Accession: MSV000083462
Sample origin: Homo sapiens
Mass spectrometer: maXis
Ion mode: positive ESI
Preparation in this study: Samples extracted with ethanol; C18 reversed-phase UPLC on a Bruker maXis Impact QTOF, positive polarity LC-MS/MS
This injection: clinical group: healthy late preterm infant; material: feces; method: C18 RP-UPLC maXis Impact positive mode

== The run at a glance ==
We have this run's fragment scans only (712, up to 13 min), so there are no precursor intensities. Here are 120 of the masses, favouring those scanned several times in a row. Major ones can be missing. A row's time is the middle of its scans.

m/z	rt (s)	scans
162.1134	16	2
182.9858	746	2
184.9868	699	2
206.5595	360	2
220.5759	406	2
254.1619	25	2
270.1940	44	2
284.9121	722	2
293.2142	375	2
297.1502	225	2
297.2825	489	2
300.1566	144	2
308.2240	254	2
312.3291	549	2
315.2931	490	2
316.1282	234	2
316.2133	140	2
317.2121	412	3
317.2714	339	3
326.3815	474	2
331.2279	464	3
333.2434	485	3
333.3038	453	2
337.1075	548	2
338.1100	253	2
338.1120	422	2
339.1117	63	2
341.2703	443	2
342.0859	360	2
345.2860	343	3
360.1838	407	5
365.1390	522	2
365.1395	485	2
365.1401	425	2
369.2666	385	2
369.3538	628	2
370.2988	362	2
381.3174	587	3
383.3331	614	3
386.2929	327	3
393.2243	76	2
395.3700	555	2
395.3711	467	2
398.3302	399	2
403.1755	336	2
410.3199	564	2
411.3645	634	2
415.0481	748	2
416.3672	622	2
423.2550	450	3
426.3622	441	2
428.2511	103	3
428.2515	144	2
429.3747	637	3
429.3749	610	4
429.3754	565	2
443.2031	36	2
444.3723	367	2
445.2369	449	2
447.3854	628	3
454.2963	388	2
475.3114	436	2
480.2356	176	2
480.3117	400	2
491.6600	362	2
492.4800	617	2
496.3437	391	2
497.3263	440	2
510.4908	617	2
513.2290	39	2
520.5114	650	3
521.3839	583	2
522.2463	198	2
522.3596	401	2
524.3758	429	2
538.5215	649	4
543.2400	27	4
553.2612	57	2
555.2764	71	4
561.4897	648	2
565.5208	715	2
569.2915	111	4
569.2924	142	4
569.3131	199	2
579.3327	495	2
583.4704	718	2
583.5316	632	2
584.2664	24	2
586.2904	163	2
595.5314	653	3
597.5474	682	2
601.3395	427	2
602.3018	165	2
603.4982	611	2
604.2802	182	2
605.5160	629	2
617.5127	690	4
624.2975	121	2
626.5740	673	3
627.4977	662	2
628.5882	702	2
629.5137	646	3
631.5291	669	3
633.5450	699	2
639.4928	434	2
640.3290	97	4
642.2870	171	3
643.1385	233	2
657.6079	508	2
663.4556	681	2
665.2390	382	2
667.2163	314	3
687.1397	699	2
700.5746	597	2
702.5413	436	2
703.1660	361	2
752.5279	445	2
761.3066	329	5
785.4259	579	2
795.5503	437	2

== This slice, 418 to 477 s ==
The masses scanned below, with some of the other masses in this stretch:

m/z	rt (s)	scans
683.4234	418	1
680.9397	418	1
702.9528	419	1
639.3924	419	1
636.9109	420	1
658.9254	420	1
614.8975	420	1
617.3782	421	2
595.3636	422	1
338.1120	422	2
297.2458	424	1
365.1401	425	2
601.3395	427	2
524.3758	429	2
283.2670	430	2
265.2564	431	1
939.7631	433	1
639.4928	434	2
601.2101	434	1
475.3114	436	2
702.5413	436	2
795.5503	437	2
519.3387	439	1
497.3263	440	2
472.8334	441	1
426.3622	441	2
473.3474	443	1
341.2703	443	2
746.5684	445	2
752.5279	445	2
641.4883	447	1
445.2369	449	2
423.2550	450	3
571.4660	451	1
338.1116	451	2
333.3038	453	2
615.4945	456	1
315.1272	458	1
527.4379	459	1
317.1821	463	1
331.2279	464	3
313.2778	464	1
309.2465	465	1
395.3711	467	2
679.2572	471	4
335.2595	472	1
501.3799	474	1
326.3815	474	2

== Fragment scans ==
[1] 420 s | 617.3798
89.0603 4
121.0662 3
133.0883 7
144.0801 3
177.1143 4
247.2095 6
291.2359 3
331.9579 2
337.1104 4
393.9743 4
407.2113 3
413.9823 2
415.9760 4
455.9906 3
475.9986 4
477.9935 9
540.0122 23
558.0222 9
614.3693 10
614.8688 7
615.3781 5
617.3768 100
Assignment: Small ions: 89.0603 C4H9O2+. Often a marker: 89.0603 (polyethylene glycol unit); isomers are possible. No confident formula. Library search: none.

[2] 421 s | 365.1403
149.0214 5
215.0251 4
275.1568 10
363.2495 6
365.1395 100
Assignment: Tentative composition C20H22NaO5+. This scan alone may not settle the call.

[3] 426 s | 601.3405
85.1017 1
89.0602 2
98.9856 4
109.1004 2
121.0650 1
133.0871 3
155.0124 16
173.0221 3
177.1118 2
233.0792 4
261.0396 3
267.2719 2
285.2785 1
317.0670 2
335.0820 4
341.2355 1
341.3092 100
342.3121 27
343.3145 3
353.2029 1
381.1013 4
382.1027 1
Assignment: Probably LPI 18:0, C27H53O12P, as [M+H]+.
Peak assignments: 341.3092 C21H41O3+

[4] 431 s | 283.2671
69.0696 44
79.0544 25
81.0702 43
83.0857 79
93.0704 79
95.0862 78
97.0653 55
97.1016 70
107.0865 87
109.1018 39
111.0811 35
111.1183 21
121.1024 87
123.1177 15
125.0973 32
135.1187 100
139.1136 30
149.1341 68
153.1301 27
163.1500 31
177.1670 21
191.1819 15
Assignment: Ion C18H35O2+, likely [M+H]+ of C18H34O2; structure open.
Peak assignments: 69.0696 C5H9+ | 79.0544 C6H7+ | 81.0702 C6H9+ | 83.0857 C6H11+ | 93.0704 C7H9+ | 95.0862 C7H11+ | 97.0653 C6H9O+ | 97.1016 C7H13+ | 107.0865 C8H11+ | 109.1018 C8H13+ | 111.0811 C7H11O+ | 111.1183 C8H15+ | 121.1024 C9H13+ | 123.1177 C9H15+ | 125.0973 C8H13O+ | 135.1187 C10H15+ | 139.1136 C9H15O+ | 149.1341 C11H17+

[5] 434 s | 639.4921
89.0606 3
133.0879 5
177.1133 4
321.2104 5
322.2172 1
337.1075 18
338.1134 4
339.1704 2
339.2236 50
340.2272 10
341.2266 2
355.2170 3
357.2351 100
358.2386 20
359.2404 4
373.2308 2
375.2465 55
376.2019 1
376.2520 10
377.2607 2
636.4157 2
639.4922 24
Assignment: Tentative composition C36H67N2O7+. This spectrum alone may not be enough to confirm it.

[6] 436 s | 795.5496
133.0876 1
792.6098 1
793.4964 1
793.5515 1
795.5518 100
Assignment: Tentative composition C39H80NaO14+. This ion alone may not settle the call.

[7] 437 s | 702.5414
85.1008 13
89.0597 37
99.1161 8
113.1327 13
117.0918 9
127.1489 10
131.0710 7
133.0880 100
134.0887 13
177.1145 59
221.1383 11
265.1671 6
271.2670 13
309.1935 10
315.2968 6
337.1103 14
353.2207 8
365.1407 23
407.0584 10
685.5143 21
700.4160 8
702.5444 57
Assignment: [M+NH4]+ of C35H72O12; a weak lead is CCCCCCCCCCCCCOCCOCCOCCOCCOCCOCCOCCOCCOCCOCCOCCO or something close to it. Likely class: Organooxygen compounds. This scan alone may not settle the call.
Peak assignments: 85.1008 C6H13+ | 89.0597 C4H9O2+ | 99.1161 C7H15+ | 113.1327 C8H17+ | 117.0918 C6H13O2+ | 127.1489 C9H19+ | 131.0710 C6H11O3+ | 133.0880 C6H13O3+ | 177.1145 C8H17O4+ | 221.1383 C10H21O5+ | 265.1671 C12H25O6+ | 271.2670 C17H35O2+ | 309.1935 C14H29O7+ | 353.2207 C16H33O8+ | 685.5143 C35H73O12+ | 702.5444 C35H76NO12+ (precursor)
Chance of each structure for C35H72O12 [M+NH4]+: 0.33 CCCCCCCCCCCCCOCCOCCOCCOCCOCCOCCOCCOCCOCCOCCOCCO | 0.06 CC(C)CCCCCCCCCCOCCOCCOCCOCCOCCOCCOCCOCCOCCOCCOCCO | 0.61 other

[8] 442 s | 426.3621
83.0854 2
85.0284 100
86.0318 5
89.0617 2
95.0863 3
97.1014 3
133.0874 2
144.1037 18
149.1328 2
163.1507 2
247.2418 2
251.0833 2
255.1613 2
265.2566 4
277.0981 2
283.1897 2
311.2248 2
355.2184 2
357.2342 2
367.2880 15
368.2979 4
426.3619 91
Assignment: [M+H]+ of CAR 18:1, C25H47NO4 (rule-based lipid annotation). Double-bond position and branching are not determined.
Peak assignments: 85.0284 C4H5O2+ | 144.1037 C7H14NO2+ | 367.2880 C22H39O4+ | 426.3619 C25H48NO4+ (precursor)

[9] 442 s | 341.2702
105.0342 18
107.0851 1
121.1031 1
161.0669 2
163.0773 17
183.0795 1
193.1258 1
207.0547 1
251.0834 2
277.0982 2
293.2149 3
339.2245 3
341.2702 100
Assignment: Tentative formulas, best first: C20H37O4+, score 0.65. If right, neutral C20H36O4, [M+H]+. Under C20H37O4+: assigned product ions: 293.2149 C18H29O3+, 163.0773 C10H11O2+, 121.1031 C9H13+, 107.0851 C8H11+, 105.0342 C7H5O+. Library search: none.

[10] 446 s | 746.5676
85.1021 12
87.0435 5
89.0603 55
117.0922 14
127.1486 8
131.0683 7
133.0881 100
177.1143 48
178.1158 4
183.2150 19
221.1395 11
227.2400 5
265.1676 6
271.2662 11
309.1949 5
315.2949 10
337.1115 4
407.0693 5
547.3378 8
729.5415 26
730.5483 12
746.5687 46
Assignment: [M+NH4]+ of C37H76O13; a weak lead is CCCCCCCCCCCCCOCCOCCOCCOCCOCCOCCOCCOCCOCCOCCOCCOCCO or something close to it. This scan alone may not settle the call.
Peak assignments: 85.1021 C6H13+ | 87.0435 C4H7O2+ | 89.0603 C4H9O2+ | 117.0922 C6H13O2+ | 127.1486 C9H19+ | 133.0881 C6H13O3+ | 177.1143 C8H17O4+ | 221.1395 C10H21O5+ | 227.2400 C15H31O+ | 265.1676 C12H25O6+ | 271.2662 C17H35O2+ | 547.3378 C24H51O13+ | 729.5415 C37H77O13+ | 746.5687 C37H80NO13+ (precursor)
Chance of each structure for C37H76O13 [M+NH4]+: 0.36 CCCCCCCCCCCCCOCCOCCOCCOCCOCCOCCOCCOCCOCCOCCOCCOCCO | 0.64 other

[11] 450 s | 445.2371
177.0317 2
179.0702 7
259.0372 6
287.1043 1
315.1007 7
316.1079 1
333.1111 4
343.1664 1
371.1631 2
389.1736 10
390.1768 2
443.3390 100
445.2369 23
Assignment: Tentative composition C20H39NaO7P+. Much of the strong signal is not assigned to this ion.

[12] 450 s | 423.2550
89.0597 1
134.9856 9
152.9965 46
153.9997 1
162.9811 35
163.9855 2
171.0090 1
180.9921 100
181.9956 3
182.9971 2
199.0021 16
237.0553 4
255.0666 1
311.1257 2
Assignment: Tentatively dibutyl 2-dibutoxyphosphorylbutanedioate, CCCCOC(=O)CC(C(=O)OCCCC)P(=O)(OCCCC)OCCCC (C20H39O7P, [M+H]+). This scan alone may not settle the call.
Peak assignments: 134.9856 C3H4O4P+ | 152.9965 C3H6O5P+ | 162.9811 C4H4O5P+ | 180.9921 C4H6O6P+ | 237.0553 C8H14O6P+
Chance of each structure for C20H39O7P [M+H]+: 0.58 dibutyl 2-dibutoxyphosphorylbutanedioate, CCCCOC(=O)CC(C(=O)OCCCC)P(=O)(OCCCC)OCCCC | 0.42 other

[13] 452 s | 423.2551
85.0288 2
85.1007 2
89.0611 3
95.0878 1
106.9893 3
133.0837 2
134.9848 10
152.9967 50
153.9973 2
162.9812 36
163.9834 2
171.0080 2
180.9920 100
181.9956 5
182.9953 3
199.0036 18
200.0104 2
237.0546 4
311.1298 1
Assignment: Tentatively dibutyl 2-dibutoxyphosphorylbutanedioate, CCCCOC(=O)CC(C(=O)OCCCC)P(=O)(OCCCC)OCCCC (C20H39O7P, [M+H]+). This scan alone may not settle the call.
Peak assignments: 134.9848 C3H4O4P+ | 152.9967 C3H6O5P+ | 162.9812 C4H4O5P+ | 180.9920 C4H6O6P+
Chance of each structure for C20H39O7P [M+H]+: 0.57 dibutyl 2-dibutoxyphosphorylbutanedioate, CCCCOC(=O)CC(C(=O)OCCCC)P(=O)(OCCCC)OCCCC | 0.43 other

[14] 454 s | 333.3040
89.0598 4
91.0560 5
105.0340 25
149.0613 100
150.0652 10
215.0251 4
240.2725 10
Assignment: Ion C19H41O4+, likely [M+H]+ of C19H40O4; structure open. Much of the strong signal is not assigned to this ion.

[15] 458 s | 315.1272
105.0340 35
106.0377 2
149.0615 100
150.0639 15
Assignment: Likely Diethylene glycol dibenzoate, O=C(OCCOCCOC(=O)c1ccccc1)c1ccccc1 or a close isomer (C18H18O5, [M+H]+).
Peak assignments: 105.0340 C7H5O+ | 149.0615 C9H9O2+
Chance of each structure for C18H18O5 [M+H]+: 0.45 Diethylene glycol dibenzoate, O=C(OCCOCCOC(=O)c1ccccc1)c1ccccc1 | 0.55 other

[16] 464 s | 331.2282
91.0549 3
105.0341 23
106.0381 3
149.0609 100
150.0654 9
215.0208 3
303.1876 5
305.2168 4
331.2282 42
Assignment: Probably FA 18:3;O methyl ester, C19H32O3, as [M+Na]+. This ion alone may not settle the call.
Peak assignments: 105.0341 C7H5O+ | 149.0609 C9H9O2+ | 331.2282 C19H32NaO3+ (precursor)

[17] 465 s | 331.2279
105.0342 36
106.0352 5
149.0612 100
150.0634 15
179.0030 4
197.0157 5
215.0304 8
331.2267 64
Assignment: Probably FA 18:3;O methyl ester, C19H32O3, as [M+Na]+. This ion alone may not settle the call.
Peak assignments: 105.0342 C7H5O+ | 149.0612 C9H9O2+ | 331.2267 C19H32NaO3+ (precursor)

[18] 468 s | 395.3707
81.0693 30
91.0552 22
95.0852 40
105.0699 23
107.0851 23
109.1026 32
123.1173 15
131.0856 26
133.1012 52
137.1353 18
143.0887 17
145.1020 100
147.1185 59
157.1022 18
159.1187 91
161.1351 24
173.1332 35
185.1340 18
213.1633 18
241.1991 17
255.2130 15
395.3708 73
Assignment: Ion C29H47+, likely [M+H-2H2O]+ of C29H50O2; structure open.
Peak assignments: 81.0693 C6H9+ | 91.0552 C7H7+ | 95.0852 C7H11+ | 105.0699 C8H9+ | 107.0851 C8H11+ | 109.1026 C8H13+ | 123.1173 C9H15+ | 131.0856 C10H11+ | 133.1012 C10H13+ | 145.1020 C11H13+ | 147.1185 C11H15+ | 157.1022 C12H13+ | 159.1187 C12H15+ | 173.1332 C13H17+ | 185.1340 C14H17+ | 213.1633 C16H21+ | 255.2130 C19H27+ | 395.3708 C29H47+ (precursor)

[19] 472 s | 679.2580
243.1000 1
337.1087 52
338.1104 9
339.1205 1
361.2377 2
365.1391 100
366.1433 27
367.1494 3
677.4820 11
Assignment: Tentative formulas, best first: C40H39O10+, score 0.12. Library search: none.

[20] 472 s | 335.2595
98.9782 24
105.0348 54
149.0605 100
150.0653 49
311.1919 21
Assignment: Tentative composition C21H35O3+.
Peak assignments: 105.0348 C7H5O+ | 149.0605 C9H9O2+
Chance of each structure for C21H34O3 [M+H]+: 0.40 2-dodecoxyethyl benzoate, CCCCCCCCCCCCOCCOC(=O)c1ccccc1 | 0.60 other

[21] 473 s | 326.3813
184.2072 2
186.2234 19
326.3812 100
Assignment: [M]+ of C22H48N; a weak lead is Didecyl-dimethylammonium, CCCCCCCCCC[N+](C)(C)CCCCCCCCCC or something close to it. Likely class: Organonitrogen compounds. This scan alone may not settle the call.
Peak assignments: 184.2072 C12H26N+ | 186.2234 C12H28N+ | 326.3812 C22H48N+ (precursor)

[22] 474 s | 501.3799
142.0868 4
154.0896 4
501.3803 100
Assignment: The ion is C26H54NaO7+. This ion alone may not settle the call.

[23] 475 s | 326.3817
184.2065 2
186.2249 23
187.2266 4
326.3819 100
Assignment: The ion is C22H48N+. This scan alone may not settle the call.

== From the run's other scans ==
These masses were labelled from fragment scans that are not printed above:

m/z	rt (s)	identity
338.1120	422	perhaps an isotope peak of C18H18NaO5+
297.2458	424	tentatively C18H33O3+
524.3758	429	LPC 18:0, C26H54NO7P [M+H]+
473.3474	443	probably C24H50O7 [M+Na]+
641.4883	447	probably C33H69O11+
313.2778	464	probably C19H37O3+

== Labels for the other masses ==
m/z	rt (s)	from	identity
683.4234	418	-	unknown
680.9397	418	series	likely a PEG-type polymer or detergent, one of a series 44.026 Da apart in neutral mass
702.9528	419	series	likely a PEG-type polymer or detergent, one of a series 44.026 Da apart in neutral mass
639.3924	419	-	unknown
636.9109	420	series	likely a PEG-type polymer or detergent, one of a series 44.026 Da apart in neutral mass
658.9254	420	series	likely a PEG-type polymer or detergent, one of a series 44.026 Da apart in neutral mass
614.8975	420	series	likely a PEG-type polymer or detergent, one of a series 44.026 Da apart in neutral mass
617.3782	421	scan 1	unknown
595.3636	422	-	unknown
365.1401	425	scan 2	tentatively C20H22NaO5+
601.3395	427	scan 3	likely LPI 18:0, C27H53O12P [M+H]+
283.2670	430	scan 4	probably C18H34O2 [M+H]+
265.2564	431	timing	probably [M+H-H2O]+ of the molecule that gives 283.2670 (C18H34O2)
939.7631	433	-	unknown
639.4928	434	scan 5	tentatively C36H67N2O7+
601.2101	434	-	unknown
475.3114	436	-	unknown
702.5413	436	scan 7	tentatively CCCCCCCCCCCCCOCCOCCOCCOCCOCCOCCOCCOCCOCCOCCOCCO or an isomer, C35H72O12 [M+NH4]+, usually a lab contaminant
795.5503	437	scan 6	tentatively C39H80NaO14+
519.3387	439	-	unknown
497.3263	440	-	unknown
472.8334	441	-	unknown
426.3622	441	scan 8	CAR 18:1, C25H47NO4 [M+H]+
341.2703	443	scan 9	unknown
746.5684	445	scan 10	tentatively CCCCCCCCCCCCCOCCOCCOCCOCCOCCOCCOCCOCCOCCOCCOCCOCCO or an isomer, C37H76O13 [M+NH4]+, usually a lab contaminant
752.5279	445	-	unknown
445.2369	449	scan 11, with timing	probably [M+Na]+ of the molecule that gives 423.2550 (tentatively dibutyl 2-dibutoxyphosphorylbutanedioate), usually a lab contaminant
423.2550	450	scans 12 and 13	tentatively dibutyl 2-dibutoxyphosphorylbutanedioate, C20H39O7P [M+H]+, usually a lab contaminant
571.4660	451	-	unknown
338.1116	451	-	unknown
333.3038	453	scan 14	probably C19H40O4 [M+H]+ (the spectrum may be mixed)
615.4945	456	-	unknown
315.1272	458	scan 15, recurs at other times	likely Diethylene glycol dibenzoate or an isomer, C18H18O5 [M+H]+, usually a lab contaminant (perhaps background, or a peak's tail)
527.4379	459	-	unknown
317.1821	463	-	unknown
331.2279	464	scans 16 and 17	likely FA 18:3;O methyl ester, C19H32O3 [M+Na]+
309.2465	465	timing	probably [M+H]+ of the molecule that gives 331.2279 (likely FA 18:3;O methyl ester)
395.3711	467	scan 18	probably C29H50O2 [M+H-2H2O]+
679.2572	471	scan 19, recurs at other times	unknown (perhaps background, or a peak's tail)
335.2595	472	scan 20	tentatively C21H35O3+
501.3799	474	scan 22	probably C26H54NaO7+
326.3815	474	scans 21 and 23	tentatively Didecyl-dimethylammonium or an isomer, C22H48N [M]+, usually a lab contaminant

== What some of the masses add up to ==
- At 430 s, 2 masses probably come from one molecule, C18H34O2: 283.2670 [M+H]+ and 265.2564 [M+H-H2O]+.
- At 450 s, 2 masses probably come from one molecule, tentatively dibutyl 2-dibutoxyphosphorylbutanedioate (C20H39O7P), usually a lab contaminant: 423.2550 [M+H]+ and 445.2369 [M+Na]+.
- At 464 s, 2 masses probably come from one molecule, likely FA 18:3;O methyl ester (C19H32O3): 331.2279 [M+Na]+ and 309.2465 [M+H]+.